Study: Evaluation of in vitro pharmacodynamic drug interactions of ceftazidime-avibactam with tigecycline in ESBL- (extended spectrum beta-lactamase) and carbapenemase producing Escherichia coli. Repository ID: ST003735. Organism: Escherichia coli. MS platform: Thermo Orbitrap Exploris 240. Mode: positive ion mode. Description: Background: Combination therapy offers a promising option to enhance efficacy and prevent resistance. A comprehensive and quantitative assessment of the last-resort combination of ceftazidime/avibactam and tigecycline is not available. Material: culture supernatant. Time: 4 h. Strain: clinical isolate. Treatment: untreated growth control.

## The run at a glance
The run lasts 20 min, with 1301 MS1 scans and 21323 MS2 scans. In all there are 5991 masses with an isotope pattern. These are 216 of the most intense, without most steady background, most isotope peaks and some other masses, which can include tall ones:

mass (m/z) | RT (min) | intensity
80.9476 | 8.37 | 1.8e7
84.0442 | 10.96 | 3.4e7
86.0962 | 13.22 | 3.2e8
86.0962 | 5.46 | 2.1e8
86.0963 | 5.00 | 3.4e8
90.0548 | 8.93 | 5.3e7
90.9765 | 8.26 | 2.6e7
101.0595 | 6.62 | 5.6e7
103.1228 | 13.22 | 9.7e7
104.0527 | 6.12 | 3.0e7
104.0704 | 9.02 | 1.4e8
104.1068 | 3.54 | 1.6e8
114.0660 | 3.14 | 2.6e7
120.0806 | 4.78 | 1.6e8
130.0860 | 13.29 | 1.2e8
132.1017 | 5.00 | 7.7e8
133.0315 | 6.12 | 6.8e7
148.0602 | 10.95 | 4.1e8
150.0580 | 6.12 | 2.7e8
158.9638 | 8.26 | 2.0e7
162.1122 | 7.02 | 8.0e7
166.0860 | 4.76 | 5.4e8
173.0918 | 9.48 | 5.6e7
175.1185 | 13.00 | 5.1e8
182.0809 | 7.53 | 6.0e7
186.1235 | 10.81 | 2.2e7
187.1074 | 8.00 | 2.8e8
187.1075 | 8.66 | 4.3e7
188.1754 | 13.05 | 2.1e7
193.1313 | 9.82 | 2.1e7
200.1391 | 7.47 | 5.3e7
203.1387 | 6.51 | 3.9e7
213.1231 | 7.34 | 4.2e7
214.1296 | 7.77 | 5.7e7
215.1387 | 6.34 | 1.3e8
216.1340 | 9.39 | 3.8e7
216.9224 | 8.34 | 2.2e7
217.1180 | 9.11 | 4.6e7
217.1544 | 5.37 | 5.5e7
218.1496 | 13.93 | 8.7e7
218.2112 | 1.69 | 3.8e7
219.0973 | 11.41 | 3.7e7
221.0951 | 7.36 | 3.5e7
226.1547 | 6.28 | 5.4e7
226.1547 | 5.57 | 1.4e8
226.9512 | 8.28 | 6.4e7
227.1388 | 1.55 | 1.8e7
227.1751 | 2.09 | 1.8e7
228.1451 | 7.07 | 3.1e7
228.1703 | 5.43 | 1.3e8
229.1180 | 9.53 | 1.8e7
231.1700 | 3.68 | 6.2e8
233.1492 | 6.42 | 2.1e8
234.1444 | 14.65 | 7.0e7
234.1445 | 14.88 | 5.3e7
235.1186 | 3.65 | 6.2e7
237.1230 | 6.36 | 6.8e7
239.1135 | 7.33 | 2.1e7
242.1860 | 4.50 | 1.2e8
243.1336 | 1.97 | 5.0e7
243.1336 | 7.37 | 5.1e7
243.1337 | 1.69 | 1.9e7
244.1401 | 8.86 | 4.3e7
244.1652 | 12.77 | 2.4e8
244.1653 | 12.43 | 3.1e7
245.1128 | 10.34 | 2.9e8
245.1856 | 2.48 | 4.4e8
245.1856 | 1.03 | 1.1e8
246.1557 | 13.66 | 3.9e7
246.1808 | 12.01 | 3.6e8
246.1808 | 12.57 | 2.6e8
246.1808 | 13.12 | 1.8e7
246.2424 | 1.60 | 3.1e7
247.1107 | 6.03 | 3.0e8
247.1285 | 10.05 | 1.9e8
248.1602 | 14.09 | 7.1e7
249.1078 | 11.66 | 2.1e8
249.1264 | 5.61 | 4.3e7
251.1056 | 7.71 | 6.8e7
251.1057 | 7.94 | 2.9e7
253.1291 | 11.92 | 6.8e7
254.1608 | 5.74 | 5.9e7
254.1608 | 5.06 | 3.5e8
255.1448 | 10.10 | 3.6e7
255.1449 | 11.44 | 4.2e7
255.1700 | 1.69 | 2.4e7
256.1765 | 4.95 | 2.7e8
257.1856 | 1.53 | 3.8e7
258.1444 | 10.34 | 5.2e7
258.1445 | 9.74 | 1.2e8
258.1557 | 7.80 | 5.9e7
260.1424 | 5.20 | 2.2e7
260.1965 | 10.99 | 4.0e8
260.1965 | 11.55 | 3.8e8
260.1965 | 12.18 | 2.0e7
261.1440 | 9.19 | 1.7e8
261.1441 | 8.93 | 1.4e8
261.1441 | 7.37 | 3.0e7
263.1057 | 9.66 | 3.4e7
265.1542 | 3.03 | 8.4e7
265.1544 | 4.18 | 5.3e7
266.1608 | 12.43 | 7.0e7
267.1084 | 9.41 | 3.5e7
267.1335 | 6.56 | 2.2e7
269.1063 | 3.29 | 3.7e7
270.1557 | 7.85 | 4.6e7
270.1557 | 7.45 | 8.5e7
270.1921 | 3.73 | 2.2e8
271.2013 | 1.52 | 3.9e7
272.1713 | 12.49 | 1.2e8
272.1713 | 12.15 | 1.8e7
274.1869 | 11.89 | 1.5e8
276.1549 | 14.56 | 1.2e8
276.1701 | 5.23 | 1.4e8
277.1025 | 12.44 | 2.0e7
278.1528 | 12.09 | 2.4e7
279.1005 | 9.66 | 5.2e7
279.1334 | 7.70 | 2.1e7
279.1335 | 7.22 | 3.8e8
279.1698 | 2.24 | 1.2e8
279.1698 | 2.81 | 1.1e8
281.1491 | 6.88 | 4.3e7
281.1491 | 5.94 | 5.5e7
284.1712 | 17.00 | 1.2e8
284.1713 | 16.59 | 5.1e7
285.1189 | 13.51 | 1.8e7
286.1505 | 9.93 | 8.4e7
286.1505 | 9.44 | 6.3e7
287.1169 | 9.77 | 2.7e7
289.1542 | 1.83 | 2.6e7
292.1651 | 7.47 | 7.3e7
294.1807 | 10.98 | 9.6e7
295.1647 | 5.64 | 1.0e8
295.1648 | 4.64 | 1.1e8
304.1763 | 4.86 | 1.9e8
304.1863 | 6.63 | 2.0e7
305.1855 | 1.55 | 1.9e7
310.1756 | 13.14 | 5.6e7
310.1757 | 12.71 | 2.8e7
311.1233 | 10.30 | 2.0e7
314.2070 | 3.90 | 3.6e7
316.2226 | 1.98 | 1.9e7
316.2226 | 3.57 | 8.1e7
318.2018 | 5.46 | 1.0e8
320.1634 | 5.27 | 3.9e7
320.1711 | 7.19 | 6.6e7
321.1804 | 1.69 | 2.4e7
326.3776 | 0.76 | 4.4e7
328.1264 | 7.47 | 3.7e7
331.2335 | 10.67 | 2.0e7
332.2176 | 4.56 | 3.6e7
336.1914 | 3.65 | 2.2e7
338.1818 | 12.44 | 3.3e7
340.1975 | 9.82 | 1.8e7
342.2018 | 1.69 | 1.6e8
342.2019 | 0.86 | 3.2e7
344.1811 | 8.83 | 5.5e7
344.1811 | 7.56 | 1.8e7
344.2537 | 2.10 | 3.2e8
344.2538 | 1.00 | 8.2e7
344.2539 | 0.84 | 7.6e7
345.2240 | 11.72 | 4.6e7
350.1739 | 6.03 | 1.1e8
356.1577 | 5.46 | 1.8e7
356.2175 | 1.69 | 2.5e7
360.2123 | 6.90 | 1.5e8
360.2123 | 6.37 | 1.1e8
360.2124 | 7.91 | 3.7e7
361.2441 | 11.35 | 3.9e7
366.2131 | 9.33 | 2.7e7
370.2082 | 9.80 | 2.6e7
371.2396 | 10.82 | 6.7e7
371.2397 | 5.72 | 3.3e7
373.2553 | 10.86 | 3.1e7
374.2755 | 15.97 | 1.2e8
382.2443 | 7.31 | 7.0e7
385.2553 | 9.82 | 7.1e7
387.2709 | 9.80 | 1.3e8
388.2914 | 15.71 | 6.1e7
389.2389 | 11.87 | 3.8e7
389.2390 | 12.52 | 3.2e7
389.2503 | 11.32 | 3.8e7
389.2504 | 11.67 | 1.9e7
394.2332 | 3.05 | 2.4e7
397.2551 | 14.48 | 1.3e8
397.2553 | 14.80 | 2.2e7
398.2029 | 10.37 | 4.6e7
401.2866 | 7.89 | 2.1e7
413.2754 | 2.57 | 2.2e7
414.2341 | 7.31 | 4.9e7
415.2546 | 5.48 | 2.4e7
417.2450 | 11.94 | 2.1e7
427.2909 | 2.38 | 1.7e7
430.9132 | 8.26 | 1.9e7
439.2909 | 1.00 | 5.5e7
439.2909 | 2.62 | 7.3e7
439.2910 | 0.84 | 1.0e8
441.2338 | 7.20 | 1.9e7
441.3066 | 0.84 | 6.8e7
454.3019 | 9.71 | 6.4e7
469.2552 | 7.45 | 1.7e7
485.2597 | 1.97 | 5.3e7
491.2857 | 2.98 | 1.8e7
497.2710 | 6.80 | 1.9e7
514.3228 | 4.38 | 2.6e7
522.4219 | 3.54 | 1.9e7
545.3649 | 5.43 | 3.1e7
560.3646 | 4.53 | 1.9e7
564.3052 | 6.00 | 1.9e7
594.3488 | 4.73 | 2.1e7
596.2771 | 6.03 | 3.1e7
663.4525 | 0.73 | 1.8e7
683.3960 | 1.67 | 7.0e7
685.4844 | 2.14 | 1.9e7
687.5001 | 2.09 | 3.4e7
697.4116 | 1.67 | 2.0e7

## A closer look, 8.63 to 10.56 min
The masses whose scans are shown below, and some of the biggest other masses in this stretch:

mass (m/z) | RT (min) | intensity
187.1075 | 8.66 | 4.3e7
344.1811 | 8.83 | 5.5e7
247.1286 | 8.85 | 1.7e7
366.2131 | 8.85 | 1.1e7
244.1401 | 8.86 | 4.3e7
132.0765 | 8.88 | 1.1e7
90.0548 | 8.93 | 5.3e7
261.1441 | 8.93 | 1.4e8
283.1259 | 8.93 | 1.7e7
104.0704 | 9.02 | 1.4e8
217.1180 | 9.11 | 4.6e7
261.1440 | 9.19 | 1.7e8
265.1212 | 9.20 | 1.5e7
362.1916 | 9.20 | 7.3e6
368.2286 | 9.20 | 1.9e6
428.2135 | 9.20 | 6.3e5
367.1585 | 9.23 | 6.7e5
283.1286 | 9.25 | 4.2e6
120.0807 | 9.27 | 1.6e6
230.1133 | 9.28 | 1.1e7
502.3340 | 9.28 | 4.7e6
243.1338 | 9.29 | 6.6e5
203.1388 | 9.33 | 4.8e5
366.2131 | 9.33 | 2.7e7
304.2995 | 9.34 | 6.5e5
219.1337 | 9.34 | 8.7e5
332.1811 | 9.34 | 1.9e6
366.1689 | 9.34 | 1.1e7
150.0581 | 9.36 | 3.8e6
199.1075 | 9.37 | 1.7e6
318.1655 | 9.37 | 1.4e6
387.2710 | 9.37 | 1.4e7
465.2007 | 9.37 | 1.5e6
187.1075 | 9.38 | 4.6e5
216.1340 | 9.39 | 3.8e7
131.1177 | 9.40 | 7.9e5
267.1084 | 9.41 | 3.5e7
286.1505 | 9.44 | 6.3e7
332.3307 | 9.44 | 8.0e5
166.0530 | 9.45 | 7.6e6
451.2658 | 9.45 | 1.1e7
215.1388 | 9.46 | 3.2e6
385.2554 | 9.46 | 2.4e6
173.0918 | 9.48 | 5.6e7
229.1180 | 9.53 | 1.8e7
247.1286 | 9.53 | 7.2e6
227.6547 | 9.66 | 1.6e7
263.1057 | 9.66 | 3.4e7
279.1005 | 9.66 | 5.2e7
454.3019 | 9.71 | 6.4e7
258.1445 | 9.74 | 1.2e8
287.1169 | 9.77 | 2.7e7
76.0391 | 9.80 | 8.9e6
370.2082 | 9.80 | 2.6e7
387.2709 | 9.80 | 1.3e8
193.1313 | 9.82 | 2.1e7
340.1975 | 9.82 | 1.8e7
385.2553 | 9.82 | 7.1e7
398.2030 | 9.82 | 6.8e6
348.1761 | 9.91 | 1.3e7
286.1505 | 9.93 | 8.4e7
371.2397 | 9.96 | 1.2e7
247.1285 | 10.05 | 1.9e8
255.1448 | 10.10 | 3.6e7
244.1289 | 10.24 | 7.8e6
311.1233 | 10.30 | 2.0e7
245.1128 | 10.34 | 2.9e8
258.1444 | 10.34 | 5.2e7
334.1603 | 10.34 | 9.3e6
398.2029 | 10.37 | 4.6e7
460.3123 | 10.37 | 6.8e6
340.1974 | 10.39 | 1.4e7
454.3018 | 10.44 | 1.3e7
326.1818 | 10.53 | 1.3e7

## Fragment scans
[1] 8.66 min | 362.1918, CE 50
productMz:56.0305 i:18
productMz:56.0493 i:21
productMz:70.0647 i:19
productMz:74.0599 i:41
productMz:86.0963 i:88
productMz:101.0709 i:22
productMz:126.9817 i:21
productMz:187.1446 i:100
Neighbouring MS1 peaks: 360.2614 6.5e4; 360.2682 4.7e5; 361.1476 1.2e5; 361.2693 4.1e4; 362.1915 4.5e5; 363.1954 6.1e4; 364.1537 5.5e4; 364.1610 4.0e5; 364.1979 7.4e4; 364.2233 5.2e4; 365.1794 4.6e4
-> Likely formula C15H27N3O7 ([M+H]+, ion C15H28N3O7+).
Assigned peaks:
  56.0493 C3H6N+
  70.0647 C4H8N+
  74.0599 C3H8NO+
  86.0963 C5H12N+
  101.0709 C4H9N2O+
  187.1446 C9H19N2O2+

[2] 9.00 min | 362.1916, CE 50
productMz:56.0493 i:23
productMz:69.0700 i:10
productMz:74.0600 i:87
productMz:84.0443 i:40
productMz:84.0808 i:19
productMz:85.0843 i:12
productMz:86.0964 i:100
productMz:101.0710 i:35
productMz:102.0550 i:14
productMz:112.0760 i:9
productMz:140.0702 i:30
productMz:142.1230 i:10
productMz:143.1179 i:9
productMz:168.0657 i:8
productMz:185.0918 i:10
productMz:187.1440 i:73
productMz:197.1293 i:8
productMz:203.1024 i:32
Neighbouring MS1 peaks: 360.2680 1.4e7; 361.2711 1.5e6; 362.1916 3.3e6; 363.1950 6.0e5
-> Tentatively Thr-Glu-Ile, CCC(C)C(NC(=O)C(CCC(=O)O)NC(=O)C(N)C(C)O)C(=O)O or a related isomer (C15H27N3O7, [M+H]+).
Ranked candidates for C15H27N3O7 [M+H]+:
  Thr-Glu-Ile, CCC(C)C(NC(=O)C(CCC(=O)O)NC(=O)C(N)C(C)O)C(=O)O, p=0.17
  Thr-Ile-Glu, CCC(C)C(NC(=O)C(N)C(C)O)C(=O)NC(CCC(=O)O)C(=O)O, p=0.03
  something else, p=0.80
Assigned peaks:
  56.0493 C3H6N+
  69.0700 C5H9+
  74.0600 C3H8NO+
  84.0443 C4H6NO+
  84.0808 C5H10N+
  86.0964 C5H12N+
  101.0710 C4H9N2O+
  102.0550 C4H8NO2+
  112.0760 C6H10NO+
  140.0702 C7H10NO2+
  142.1230 C8H16NO+
  143.1179 C7H15N2O+
  168.0657 C8H10NO3+
  185.0918 C8H13N2O3+
  187.1440 C9H19N2O2+
  203.1024 C8H15N2O4+

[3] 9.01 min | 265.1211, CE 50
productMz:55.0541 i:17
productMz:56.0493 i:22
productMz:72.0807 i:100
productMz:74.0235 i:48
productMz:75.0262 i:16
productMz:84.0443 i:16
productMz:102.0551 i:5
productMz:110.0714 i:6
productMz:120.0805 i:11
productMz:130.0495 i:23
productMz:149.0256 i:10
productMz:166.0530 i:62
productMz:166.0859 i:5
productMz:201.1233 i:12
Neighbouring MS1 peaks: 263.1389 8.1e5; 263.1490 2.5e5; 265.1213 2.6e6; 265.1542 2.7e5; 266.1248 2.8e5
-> Tentatively CC(C)C(N)C(=O)NC(CC[S+](C)[O-])C(=O)O or a related isomer (C10H20N2O4S, [M+H]+).
Assigned peaks:
  55.0541 C4H7+
  56.0493 C3H6N+
  72.0807 C4H10N+
  74.0235 C2H4NO2+
  84.0443 C4H6NO+
  102.0551 C4H8NO2+
  120.0805 C8H10N+
  130.0495 C5H8NO3+
  149.0256 C5H9O3S+
  166.0530 C5H12NO3S+ (C5H9NO lost)
  166.0859 C9H12NO2+
  201.1233 C9H17N2O3+ (CH4OS lost)

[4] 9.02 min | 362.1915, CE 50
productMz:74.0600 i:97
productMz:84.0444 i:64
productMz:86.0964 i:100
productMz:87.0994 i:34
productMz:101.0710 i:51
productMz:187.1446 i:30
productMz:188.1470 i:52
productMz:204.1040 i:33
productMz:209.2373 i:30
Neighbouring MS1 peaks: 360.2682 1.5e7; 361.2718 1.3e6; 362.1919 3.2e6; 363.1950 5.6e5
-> Likely formula C15H27N3O7 ([M+H]+, ion C15H28N3O7+).
Ranked candidates for C15H27N3O7 [M+H]+:
  Leu-Thr-Glu, CC(C)CC(N)C(=O)NC(C(=O)NC(CCC(=O)O)C(=O)O)C(C)O, p=0.09
  Thr-Ile-Glu, CCC(C)C(NC(=O)C(N)C(C)O)C(=O)NC(CCC(=O)O)C(=O)O, p=0.08
  Thr-Leu-Glu, CC(C)CC(NC(=O)C(N)C(C)O)C(=O)NC(CCC(=O)O)C(=O)O, p=0.06
  Ile-Thr-Glu, CCC(C)C(N)C(=O)NC(C(=O)NC(CCC(=O)O)C(=O)O)C(C)O, p=0.04
  CCC(C)C(NC(=O)C(N)C(C)O)C(=O)NC(C(=O)O)C(C)C(=O)O (in silico), p=0.03
  something else, p=0.70
Assigned peaks:
  74.0600 C3H8NO+
  84.0444 C4H6NO+
  86.0964 C5H12N+
  101.0710 C4H9N2O+
  187.1446 C9H19N2O2+

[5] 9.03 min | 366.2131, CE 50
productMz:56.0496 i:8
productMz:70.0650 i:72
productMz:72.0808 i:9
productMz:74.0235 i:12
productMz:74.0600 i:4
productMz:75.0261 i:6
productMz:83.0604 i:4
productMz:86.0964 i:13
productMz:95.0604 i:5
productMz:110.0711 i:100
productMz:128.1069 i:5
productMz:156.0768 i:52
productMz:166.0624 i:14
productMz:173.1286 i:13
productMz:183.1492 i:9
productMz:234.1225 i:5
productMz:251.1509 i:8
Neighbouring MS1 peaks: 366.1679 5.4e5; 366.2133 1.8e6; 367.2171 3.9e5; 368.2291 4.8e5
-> Tentatively CCC(C)C(NC(=O)C1CCCN1)C(=O)NC(Cc1cnc[nH]1)C(=O)O or a related isomer (C17H27N5O4, [M+H]+).
Ranked candidates for C17H27N5O4 [M+H]+:
  CCC(C)C(NC(=O)C1CCCN1)C(=O)NC(Cc1cnc[nH]1)C(=O)O, p=0.18
  CC(C)CC(NC(=O)C1CCCN1)C(=O)NC(Cc1cnc[nH]1)C(=O)O, p=0.08
  something else, p=0.74
Assigned peaks:
  56.0496 C3H6N+
  70.0650 C4H8N+
  72.0808 C4H10N+
  74.0235 C2H4NO2+
  74.0600 C3H8NO+
  83.0604 C4H7N2+
  86.0964 C5H12N+
  95.0604 C5H7N2+
  110.0711 C5H8N3+
  128.1069 C7H14NO+
  156.0768 C6H10N3O2+
  166.0624 C9H10O3+•
  173.1286 C8H17N2O2+
  183.1492 C10H19N2O+
  234.1225 C12H16N3O2+

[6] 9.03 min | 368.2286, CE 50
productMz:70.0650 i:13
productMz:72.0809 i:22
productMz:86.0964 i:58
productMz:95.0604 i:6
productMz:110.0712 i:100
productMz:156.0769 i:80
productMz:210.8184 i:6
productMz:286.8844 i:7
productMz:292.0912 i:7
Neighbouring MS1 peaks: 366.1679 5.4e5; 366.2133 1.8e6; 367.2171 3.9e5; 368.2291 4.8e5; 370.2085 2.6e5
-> Likely formula C17H29N5O4 ([M+H]+, ion C17H30N5O4+). Likely class: Polypeptides.
Assigned peaks:
  70.0650 C4H8N+
  72.0809 C4H10N+
  86.0964 C5H12N+
  95.0604 C5H7N2+
  110.0712 C5H8N3+
  156.0769 C6H10N3O2+

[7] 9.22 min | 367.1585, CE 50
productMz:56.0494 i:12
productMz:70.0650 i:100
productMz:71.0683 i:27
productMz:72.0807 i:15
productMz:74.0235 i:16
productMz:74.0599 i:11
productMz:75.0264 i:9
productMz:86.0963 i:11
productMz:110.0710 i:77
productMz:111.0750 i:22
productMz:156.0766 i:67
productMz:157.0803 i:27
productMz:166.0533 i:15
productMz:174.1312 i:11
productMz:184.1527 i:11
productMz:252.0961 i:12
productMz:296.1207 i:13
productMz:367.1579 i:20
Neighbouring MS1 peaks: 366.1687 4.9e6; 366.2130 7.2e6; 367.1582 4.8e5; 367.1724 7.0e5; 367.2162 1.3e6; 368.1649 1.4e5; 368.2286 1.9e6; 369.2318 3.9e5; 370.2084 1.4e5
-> Likely formula C14H24N4O6 ([M+Na]+, ion C14H24N4NaO6+). Likely class: Polypeptides. This ion alone may not settle the call.
Assigned peaks:
  56.0494 C3H6N+
  70.0650 C4H8N+
  72.0807 C4H10N+
  74.0235 C2H4NO2+
  74.0599 C3H8NO+
  86.0963 C5H12N+
  110.0710 C5H8N3+
  156.0766 C6H10N3O2+
  166.0533 C11H6N2+•
  252.0961 C9H15N3NaO4+
  296.1207 C11H19N3NaO5+ (C3H5NO lost)
  367.1579 C14H24N4NaO6+ precursor

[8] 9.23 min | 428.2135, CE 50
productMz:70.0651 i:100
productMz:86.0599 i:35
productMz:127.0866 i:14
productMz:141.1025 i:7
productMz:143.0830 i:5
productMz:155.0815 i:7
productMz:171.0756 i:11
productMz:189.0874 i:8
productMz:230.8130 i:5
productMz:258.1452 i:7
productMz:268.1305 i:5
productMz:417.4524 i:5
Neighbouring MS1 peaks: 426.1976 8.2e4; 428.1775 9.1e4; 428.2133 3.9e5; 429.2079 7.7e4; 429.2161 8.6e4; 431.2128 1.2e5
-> Likely formula C18H29N5O7 ([M+H]+, ion C18H30N5O7+). Likely class: Polypeptides.
Assigned peaks:
  70.0651 C4H8N+
  86.0599 C4H8NO+
  127.0866 C6H11N2O+
  141.1025 C7H13N2O+
  155.0815 C7H11N2O2+
  171.0756 C7H11N2O3+
  189.0874 C7H13N2O4+
  258.1452 C11H20N3O4+

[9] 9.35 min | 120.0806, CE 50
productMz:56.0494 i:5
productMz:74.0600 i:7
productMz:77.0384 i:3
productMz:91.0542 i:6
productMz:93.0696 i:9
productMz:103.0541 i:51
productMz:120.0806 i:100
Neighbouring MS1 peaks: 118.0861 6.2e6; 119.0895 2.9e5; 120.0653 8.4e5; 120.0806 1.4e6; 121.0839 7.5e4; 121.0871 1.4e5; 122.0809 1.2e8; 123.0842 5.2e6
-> Composition C8H10N+; not identified further. May be an in-source fragment.
Assigned peaks:
  56.0494 C3H6N+ (C5H4 lost)
  77.0384 C6H5+ (C2H5N lost)
  91.0542 C7H7+ (CH3N lost)
  93.0696 C7H9+ (HCN lost)
  103.0541 C8H7+ (NH3 lost)
  120.0806 C8H10N+ precursor

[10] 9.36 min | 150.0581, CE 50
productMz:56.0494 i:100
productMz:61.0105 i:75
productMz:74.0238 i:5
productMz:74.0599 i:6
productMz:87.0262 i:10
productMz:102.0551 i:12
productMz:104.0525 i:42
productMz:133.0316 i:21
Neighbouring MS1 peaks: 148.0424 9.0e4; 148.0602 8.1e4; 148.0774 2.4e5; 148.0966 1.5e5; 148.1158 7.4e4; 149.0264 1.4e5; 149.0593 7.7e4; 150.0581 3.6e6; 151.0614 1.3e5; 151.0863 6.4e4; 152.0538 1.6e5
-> [M+H]+, C5H11NO2S, CSCCC(N)C(=O)O, Methionine [level 2]. Class: Carboxylic acids and derivatives.
Assigned peaks:
  56.0494 C3H6N+ (C2H6O2S lost)
  61.0105 C2H5S+ (C3H7NO2 lost)
  74.0238 C2H4NO2+ (C3H8S lost)
  74.0599 C3H8NO+ (C2H4OS lost)
  87.0262 C4H7S+ (CH5NO2 lost)
  102.0551 C4H8NO2+ (CH4S lost)
  104.0525 C4H10NS+ (CH2O2 lost)
  133.0316 C5H9O2S+ (NH3 lost)

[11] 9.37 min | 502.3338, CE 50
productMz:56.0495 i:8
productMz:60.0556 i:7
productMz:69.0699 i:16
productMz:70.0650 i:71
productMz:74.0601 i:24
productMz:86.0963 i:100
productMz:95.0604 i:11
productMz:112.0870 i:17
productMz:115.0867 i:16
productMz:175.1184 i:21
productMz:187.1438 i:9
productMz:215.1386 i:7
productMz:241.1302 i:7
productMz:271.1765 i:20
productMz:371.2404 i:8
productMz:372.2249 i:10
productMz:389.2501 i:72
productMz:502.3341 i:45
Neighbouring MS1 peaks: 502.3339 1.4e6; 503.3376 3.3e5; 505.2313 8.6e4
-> Likely formula C22H43N7O6 ([M+H]+, ion C22H44N7O6+).
Assigned peaks:
  56.0495 C3H6N+
  69.0699 C5H9+
  70.0650 C4H8N+
  74.0601 C3H8NO+
  86.0963 C5H12N+
  95.0604 C5H7N2+
  112.0870 C5H10N3+
  115.0867 C5H11N2O+
  175.1184 C6H15N4O2+
  187.1438 C9H19N2O2+
  215.1386 C10H19N2O3+
  271.1765 C12H23N4O3+
  371.2404 C16H31N6O4+
  372.2249 C18H32N2O6+•
  389.2501 C16H33N6O5+
  502.3341 C22H44N7O6+ precursor

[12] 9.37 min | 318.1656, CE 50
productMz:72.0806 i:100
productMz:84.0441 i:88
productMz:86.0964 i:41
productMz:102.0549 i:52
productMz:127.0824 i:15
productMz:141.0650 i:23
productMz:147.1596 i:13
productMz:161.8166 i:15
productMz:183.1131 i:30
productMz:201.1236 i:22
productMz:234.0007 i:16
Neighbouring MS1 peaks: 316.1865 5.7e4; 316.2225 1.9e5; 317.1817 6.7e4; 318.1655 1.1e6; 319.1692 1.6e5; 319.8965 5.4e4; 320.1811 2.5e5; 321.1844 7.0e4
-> Likely formula C13H23N3O6 ([M+H]+, ion C13H24N3O6+).
Ranked candidates for C13H23N3O6 [M+H]+:
  Glu-Val-Ala, CC(NC(=O)C(NC(=O)C(N)CCC(=O)O)C(C)C)C(=O)O, p=0.22
  something else, p=0.78
Assigned peaks:
  72.0806 C4H10N+
  84.0441 C4H6NO+
  86.0964 C5H12N+
  102.0549 C4H8NO2+
  141.0650 C6H9N2O2+
  183.1131 C9H15N2O2+
  201.1236 C9H17N2O3+

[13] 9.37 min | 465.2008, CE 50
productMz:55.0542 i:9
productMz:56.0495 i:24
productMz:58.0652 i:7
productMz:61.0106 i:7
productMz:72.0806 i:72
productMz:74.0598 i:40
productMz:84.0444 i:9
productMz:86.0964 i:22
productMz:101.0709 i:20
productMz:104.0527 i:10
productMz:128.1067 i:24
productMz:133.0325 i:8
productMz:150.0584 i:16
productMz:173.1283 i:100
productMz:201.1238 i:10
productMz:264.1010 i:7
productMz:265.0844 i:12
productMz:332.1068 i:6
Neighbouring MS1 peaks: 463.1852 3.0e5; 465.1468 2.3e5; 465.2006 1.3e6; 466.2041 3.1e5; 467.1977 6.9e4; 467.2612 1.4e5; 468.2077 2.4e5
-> Likely formula C18H32N4O8S ([M+H]+, ion C18H33N4O8S+). Likely class: Carboxylic acids and derivatives.
Ranked candidates for C18H32N4O8S [M+H]+:
  CSCCC(NC(=O)C(CC(=O)O)NC(=O)C(NC(=O)C(N)C(C)O)C(C)C)C(=O)O (in silico), p=0.06
  CSCCC(NC(=O)CC(NC(=O)C(NC(=O)C(N)C(C)O)C(C)C)C(=O)O)C(=O)O (in silico), p=0.05
  something else, p=0.89
Assigned peaks:
  55.0542 C4H7+
  56.0495 C3H6N+
  58.0652 C3H8N+
  61.0106 C2H5S+
  72.0806 C4H10N+
  74.0598 C3H8NO+
  84.0444 C4H6NO+
  86.0964 C5H12N+
  101.0709 C4H9N2O+
  104.0527 C4H10NS+
  128.1067 C7H14NO+
  133.0325 C5H9O2S+
  150.0584 C5H12NO2S+
  173.1283 C8H17N2O2+
  201.1238 C9H17N2O3+
  264.1010 C9H18N3O4S+
  265.0844 C9H17N2O5S+
  332.1068 C16H18N3O3S+

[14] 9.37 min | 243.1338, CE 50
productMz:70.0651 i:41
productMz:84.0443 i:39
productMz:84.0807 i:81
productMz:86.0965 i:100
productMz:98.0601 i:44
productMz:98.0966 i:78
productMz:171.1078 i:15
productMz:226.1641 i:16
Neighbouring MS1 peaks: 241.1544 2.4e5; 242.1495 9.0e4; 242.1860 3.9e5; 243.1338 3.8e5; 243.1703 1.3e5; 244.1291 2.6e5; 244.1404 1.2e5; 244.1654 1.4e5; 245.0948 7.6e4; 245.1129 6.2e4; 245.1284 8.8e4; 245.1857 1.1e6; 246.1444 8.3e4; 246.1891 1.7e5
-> Composition C11H19N2O4+; not identified further.
Assigned peaks:
  70.0651 C4H8N+
  84.0443 C4H6NO+
  84.0807 C5H10N+
  86.0965 C5H12N+
  98.0601 C5H8NO+
  98.0966 C6H12N+

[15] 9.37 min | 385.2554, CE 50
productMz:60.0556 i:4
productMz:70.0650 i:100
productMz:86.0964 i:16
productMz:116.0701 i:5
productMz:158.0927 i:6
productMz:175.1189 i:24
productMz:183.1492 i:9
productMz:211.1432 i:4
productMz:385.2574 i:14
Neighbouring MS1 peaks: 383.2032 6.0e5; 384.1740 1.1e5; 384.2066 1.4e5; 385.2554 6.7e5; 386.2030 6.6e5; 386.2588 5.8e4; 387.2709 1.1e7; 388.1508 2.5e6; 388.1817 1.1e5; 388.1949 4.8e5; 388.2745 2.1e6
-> Likely formula C17H32N6O4 ([M+H]+, ion C17H33N6O4+). Likely class: Polypeptides.
Ranked candidates for C17H32N6O4 [M+H]+:
  prolylisoleucylarginine, CCC(C)C(NC(=O)C1CCCN1)C(=O)NC(CCCN=C(N)N)C(=O)O, p=0.34
  Pro-Leu-Arg, CC(C)CC(NC(=O)C1CCCN1)C(=O)NC(CCCN=C(N)N)C(=O)O, p=0.05
  something else, p=0.61
Assigned peaks:
  70.0650 C4H8N+
  86.0964 C5H12N+
  116.0701 C5H10NO2+
  158.0927 C6H12N3O2+
  175.1189 C6H15N4O2+
  183.1492 C10H19N2O+
  211.1432 C11H19N2O2+
  385.2574 C17H33N6O4+ precursor

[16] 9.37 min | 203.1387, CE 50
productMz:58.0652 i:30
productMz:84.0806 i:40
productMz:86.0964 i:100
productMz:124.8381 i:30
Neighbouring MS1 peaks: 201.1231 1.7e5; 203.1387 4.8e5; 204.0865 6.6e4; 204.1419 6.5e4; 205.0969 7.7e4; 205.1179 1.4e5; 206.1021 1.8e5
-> Composition C9H19N2O3+; not identified further. Likely class: Carboxylic acids and derivatives.
Ranked candidates for C9H18N2O3 [M+H]+:
  Leu-ala, CC(C)CC(N)C(=O)NC(C)C(=O)O, p=0.07
  Ala-Ile, CCC(C)C(NC(=O)C(C)N)C(=O)O, p=0.04
  H-ile-ala-oh, CCC(C)C(N)C(=O)NC(C)C(=O)O, p=0.03
  something else, p=0.86
Assigned peaks:
  58.0652 C3H8N+
  84.0806 C5H10N+
  86.0964 C5H12N+

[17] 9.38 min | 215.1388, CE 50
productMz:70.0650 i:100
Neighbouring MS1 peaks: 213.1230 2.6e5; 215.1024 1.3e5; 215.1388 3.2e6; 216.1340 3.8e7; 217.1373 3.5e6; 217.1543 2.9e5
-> C10H18N2O3, seen as [M+H]+. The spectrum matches H-Pro-Val-OH, CC(C)C(NC(=O)C1CCCN1)C(=O)O (MSI level 2). Compound class: Organic acids and derivatives / Carboxylic acids and derivatives.
Assigned peaks:
  70.0650 C4H8N+ pyrrolinium (proline/pyrrolidine immonium)

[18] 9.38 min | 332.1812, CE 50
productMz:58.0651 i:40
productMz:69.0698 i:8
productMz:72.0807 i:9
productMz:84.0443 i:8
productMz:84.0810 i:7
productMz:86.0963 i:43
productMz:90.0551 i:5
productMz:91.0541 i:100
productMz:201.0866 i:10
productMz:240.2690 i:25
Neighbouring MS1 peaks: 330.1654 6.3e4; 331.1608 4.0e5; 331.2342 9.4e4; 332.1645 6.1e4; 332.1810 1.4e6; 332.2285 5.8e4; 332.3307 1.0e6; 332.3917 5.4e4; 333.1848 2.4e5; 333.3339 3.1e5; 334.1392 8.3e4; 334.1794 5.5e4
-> Likely formula C14H25N3O6 ([M+H]+, ion C14H26N3O6+).
Ranked candidates for C14H25N3O6 [M+H]+:
  Ile-Ala-Glu, CCC(C)C(N)C(=O)NC(C)C(=O)NC(CCC(=O)O)C(=O)O, p=0.27
  Ala-Ile-Glu, CCC(C)C(NC(=O)C(C)N)C(=O)NC(CCC(=O)O)C(=O)O, p=0.13
  something else, p=0.60
Assigned peaks:
  58.0651 C3H8N+
  69.0698 C5H9+
  72.0807 C4H10N+
  84.0443 C4H6NO+
  84.0810 C5H10N+
  86.0963 C5H12N+
  90.0551 C3H8NO2+
  91.0541 C7H7+
  201.0866 C8H13N2O4+

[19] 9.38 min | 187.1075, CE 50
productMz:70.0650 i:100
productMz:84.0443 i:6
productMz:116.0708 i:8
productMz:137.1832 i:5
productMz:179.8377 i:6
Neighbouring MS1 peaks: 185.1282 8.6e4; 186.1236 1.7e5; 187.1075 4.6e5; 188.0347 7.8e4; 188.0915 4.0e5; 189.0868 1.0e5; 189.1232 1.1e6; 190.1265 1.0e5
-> Likely formula C8H14N2O3 ([M+H]+, ion C8H15N2O3+). Likely class: Carboxylic acids and derivatives.
Ranked candidates for C8H14N2O3 [M+H]+:
  Alanyl-proline, CC(N)C(=O)N1CCCC1C(=O)O, p=0.48
  H-pro-ala-oh, CC(NC(=O)C1CCCN1)C(=O)O, p=0.05
  something else, p=0.47
Assigned peaks:
  70.0650 C4H8N+
  84.0443 C4H6NO+
  116.0708 C5H10NO2+ (C3H5NO lost)

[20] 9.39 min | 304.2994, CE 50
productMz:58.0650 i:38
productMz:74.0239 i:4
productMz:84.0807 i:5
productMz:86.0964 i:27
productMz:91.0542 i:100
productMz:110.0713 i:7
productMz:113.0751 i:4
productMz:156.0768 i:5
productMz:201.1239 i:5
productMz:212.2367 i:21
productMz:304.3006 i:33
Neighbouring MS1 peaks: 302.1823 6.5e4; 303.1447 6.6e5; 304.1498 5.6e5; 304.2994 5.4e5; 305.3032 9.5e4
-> Benzododecinium, CCCCCCCCCCCC[N+](C)(C)Cc1ccccc1 or a close isomer (C21H38N, [M]+). Likely class: Benzene and substituted derivatives.
Assigned peaks:
  58.0650 C3H8N+
  84.0807 C5H10N+
  86.0964 C5H12N+
  91.0542 C7H7+
  212.2367 C14H30N+ (C7H8 lost)
  304.3006 C21H38N+ precursor

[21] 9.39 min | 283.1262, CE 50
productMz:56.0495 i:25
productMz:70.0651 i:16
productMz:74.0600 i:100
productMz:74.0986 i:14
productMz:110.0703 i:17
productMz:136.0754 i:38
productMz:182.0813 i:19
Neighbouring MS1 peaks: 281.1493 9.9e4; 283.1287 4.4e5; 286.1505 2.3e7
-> Composition C11H20N2NaO5+; not identified further. This ion alone may not settle the call.
Assigned peaks:
  56.0495 C3H6N+
  70.0651 C4H8N+
  74.0600 C3H8NO+
  136.0754 C8H10NO+
  182.0813 C9H12NO3+

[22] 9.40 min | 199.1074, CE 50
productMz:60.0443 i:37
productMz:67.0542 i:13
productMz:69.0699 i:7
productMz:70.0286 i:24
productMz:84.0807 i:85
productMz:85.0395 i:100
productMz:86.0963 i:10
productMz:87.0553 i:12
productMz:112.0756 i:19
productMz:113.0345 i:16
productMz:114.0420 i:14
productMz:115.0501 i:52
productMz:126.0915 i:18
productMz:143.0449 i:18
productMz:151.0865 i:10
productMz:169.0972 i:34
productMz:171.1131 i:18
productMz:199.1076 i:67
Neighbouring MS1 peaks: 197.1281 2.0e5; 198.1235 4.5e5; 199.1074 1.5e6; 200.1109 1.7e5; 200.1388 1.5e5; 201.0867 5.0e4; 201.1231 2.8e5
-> Composition C9H15N2O3+; not identified further.
Assigned peaks:
  60.0443 C2H6NO+
  67.0542 C5H7+
  69.0699 C5H9+
  70.0286 C3H4NO+
  84.0807 C5H10N+
  85.0395 C3H5N2O+
  86.0963 C5H12N+
  87.0553 C3H7N2O+
  112.0756 C6H10NO+ (C3H5NO2 lost)
  113.0345 C4H5N2O2+ (C5H10O lost)
  115.0501 C4H7N2O2+ (C5H8O lost)
  126.0915 C7H12NO+ (C2H3NO2 lost)
  143.0449 C5H7N2O3+ (C4H8 lost)
  151.0865 C8H11N2O+ (CH4O2 lost)
  169.0972 C8H13N2O2+ (CH2O lost)
  171.1131 C8H15N2O2+ (CO lost)
  199.1076 C9H15N2O3+ precursor

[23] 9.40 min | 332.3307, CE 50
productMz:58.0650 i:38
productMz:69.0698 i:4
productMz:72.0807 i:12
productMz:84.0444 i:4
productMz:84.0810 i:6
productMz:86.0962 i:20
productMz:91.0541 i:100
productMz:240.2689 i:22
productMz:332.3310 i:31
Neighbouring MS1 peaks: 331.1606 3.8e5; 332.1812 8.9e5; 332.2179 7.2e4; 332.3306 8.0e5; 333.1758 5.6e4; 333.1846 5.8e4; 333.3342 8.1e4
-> Benzyl-dimethyl-tetradecylammonium, CCCCCCCCCCCCCC[N+](C)(C)Cc1ccccc1 or a close isomer (C23H42N, [M]+). Likely class: Benzene and substituted derivatives.
Assigned peaks:
  58.0650 C3H8N+
  69.0698 C5H9+
  72.0807 C4H10N+
  84.0810 C5H10N+
  86.0962 C5H12N+
  91.0541 C7H7+
  240.2689 C16H34N+ (C7H8 lost)
  332.3310 C23H42N+ precursor

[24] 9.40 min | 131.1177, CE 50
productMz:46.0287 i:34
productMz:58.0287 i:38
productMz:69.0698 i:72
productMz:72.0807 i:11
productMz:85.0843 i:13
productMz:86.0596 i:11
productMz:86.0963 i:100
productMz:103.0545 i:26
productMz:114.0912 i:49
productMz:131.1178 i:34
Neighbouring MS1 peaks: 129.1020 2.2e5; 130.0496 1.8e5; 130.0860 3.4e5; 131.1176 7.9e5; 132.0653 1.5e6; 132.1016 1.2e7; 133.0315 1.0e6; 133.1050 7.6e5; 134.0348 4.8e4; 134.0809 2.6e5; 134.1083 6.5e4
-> Likely formula C6H14N2O ([M+H]+, ion C6H15N2O+). Likely class: Carboxylic acids and derivatives.
Ranked candidates for C6H14N2O [M+H]+:
  N-(5-aminopentyl)formamide, NCCCCCNC=O, p=0.45
  something else, p=0.55
Assigned peaks:
  46.0287 CH4NO+ (C5H11N lost)
  58.0287 C2H4NO+ (C4H11N lost)
  69.0698 C5H9+ (CH6N2O lost)
  72.0807 C4H10N+ (C2H5NO lost)
  86.0596 C4H8NO+ (C2H7N lost)
  86.0963 C5H12N+ (CH3NO lost)
  114.0912 C6H12NO+ (NH3 lost)
  131.1178 C6H15N2O+ precursor

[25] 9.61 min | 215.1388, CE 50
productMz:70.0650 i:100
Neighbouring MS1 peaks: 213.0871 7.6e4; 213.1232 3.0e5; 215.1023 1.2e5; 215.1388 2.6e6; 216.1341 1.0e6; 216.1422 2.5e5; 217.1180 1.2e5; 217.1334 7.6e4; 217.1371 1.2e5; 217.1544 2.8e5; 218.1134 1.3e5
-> Composition C10H19N2O3+; not identified further.
Assigned peaks:
  70.0650 C4H8N+

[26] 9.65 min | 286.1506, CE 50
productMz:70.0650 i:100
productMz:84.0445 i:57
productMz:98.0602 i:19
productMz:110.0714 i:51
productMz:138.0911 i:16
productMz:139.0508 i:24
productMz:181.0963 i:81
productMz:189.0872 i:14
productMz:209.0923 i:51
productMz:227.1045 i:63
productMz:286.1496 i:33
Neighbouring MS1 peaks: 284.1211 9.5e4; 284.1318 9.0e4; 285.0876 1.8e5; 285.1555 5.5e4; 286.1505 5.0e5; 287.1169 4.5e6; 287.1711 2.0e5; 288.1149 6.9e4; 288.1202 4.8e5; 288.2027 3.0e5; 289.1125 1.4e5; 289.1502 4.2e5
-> Likely formula C11H19N5O4 ([M+H]+, ion C11H20N5O4+). Likely class: Carboxylic acids and derivatives.
Ranked candidates for C11H19N5O4 [M+H]+:
  cyclo(L-arginyl-glutamyl), N=C(N)NCCCC1NC(=O)C(CCC(=O)O)NC1=O, p=0.40
  NC(N)=NCCCC(NC(=O)C1CCC(=O)N1)C(=O)O, p=0.04
  something else, p=0.56
Assigned peaks:
  70.0650 C4H8N+
  84.0445 C4H6NO+
  98.0602 C5H8NO+
  110.0714 C5H8N3+
  138.0911 C8H12NO+
  139.0508 C6H7N2O2+
  181.0963 C9H13N2O2+
  189.0872 C7H13N2O4+ (C4H7N3 lost)
  209.0923 C10H13N2O3+ (CH7N3O lost)
  286.1496 C11H20N5O4+ precursor

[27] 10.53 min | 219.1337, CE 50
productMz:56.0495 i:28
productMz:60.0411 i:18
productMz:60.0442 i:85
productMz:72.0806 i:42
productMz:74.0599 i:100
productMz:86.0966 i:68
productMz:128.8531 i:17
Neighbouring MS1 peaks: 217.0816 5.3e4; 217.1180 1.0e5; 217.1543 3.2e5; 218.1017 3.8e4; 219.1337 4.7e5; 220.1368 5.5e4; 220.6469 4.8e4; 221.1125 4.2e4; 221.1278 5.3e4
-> Composition C9H19N2O4+; not identified further.
Assigned peaks:
  56.0495 C3H6N+
  60.0442 C2H6NO+
  72.0806 C4H10N+
  74.0599 C3H8NO+
  86.0966 C5H12N+

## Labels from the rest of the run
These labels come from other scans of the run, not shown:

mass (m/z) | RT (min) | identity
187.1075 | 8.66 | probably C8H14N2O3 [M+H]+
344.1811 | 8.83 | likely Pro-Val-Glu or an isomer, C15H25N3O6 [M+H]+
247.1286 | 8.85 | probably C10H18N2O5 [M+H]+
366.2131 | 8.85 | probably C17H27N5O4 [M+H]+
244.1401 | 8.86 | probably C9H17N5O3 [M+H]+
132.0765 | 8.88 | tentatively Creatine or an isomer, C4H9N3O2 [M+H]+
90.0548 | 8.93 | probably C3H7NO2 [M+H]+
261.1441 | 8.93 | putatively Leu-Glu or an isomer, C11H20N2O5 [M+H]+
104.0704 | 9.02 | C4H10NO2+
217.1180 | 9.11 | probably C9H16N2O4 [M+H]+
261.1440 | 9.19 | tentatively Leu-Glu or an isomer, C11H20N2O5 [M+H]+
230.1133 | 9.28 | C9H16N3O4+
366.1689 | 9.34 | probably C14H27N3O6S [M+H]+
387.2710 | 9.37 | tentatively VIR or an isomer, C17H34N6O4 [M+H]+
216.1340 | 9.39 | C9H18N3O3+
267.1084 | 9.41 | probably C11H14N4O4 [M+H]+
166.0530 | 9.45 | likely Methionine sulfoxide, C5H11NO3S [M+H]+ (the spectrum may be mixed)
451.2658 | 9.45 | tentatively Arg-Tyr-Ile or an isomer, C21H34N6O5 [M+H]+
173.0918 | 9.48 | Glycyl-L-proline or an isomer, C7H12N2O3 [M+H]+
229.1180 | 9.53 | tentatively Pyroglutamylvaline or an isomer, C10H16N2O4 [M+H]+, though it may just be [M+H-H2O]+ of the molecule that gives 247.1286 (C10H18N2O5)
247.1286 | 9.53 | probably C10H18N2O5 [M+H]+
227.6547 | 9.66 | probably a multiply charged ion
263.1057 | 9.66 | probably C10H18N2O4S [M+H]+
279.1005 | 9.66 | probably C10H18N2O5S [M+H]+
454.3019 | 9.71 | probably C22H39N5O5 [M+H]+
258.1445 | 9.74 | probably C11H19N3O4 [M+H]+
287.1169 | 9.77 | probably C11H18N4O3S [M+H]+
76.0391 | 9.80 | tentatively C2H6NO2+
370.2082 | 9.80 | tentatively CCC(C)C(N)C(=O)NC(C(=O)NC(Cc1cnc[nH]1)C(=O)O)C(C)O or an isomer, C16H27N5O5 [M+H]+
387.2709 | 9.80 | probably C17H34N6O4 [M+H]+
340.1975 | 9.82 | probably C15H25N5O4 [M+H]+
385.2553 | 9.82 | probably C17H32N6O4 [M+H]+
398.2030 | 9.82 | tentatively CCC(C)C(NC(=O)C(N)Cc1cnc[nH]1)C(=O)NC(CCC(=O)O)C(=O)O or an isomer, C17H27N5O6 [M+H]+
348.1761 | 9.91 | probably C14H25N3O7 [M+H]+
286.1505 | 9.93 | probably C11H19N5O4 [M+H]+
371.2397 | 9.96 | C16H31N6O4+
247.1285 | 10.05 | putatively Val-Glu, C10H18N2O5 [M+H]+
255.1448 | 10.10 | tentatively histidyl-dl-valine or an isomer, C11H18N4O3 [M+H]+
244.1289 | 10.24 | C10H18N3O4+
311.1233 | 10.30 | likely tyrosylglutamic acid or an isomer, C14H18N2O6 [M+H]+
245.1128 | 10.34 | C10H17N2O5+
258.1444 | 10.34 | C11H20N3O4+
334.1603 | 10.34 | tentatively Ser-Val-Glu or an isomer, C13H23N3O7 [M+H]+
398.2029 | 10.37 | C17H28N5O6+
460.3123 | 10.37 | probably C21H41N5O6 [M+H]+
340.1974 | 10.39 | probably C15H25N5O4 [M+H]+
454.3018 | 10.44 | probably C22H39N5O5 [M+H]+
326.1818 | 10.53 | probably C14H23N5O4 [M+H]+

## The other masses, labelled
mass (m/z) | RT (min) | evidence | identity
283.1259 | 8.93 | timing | probably [M+Na]+ of the molecule that gives 261.1441 (putatively Leu-Glu or an isomer)
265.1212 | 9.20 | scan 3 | tentatively CC(C)C(N)C(=O)NC(CC[S+](C)[O-])C(=O)O or an isomer, C10H20N2O4S [M+H]+
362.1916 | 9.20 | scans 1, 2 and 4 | tentatively Thr-Glu-Ile or an isomer, C15H27N3O7 [M+H]+
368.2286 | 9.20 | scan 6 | probably C17H29N5O4 [M+H]+
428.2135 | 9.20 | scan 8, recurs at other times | probably C18H29N5O7 [M+H]+ (perhaps background, or a peak's tail)
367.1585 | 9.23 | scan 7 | probably C14H24N4O6 [M+Na]+
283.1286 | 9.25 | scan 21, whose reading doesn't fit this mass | unknown
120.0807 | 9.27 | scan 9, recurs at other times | C8H10N+ (perhaps background, or a peak's tail)
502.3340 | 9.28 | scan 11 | probably C22H43N7O6 [M+H]+
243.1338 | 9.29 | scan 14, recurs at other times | C11H19N2O4+ (perhaps background, or a peak's tail)
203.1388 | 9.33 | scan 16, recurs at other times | C9H19N2O3+ (perhaps background, or a peak's tail)
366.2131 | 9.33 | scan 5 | tentatively CCC(C)C(NC(=O)C1CCCN1)C(=O)NC(Cc1cnc[nH]1)C(=O)O or an isomer, C17H27N5O4 [M+H]+
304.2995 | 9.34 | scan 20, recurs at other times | Benzododecinium or an isomer, C21H38N [M]+, usually a lab contaminant (perhaps background, or a peak's tail)
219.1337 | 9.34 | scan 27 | C9H19N2O4+
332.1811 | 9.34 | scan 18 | probably C14H25N3O6 [M+H]+
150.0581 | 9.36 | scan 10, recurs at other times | putatively Methionine, C5H11NO2S [M+H]+ (perhaps background, or a peak's tail)
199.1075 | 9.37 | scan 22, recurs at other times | C9H15N2O3+ (perhaps background, or a peak's tail)
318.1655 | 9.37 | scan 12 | probably C13H23N3O6 [M+H]+
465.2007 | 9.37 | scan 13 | probably C18H32N4O8S [M+H]+
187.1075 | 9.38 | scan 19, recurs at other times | probably C8H14N2O3 [M+H]+ (perhaps background, or a peak's tail)
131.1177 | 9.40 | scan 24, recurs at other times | probably C6H14N2O [M+H]+ (perhaps background, or a peak's tail)
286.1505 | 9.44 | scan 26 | probably C11H19N5O4 [M+H]+
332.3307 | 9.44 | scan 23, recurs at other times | Benzyl-dimethyl-tetradecylammonium or an isomer, C23H42N [M]+, usually a lab contaminant (perhaps background, or a peak's tail)
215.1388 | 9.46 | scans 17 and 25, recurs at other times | putatively H-Pro-Val-OH, C10H18N2O3 [M+H]+ (perhaps background, or a peak's tail)
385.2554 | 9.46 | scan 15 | probably C17H32N6O4 [M+H]+
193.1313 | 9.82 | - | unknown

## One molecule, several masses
- At 8.93 min, 2 masses probably come from one molecule, putatively Leu-Glu or an isomer (C11H20N2O5): 261.1441 [M+H]+ and 283.1259 [M+Na]+.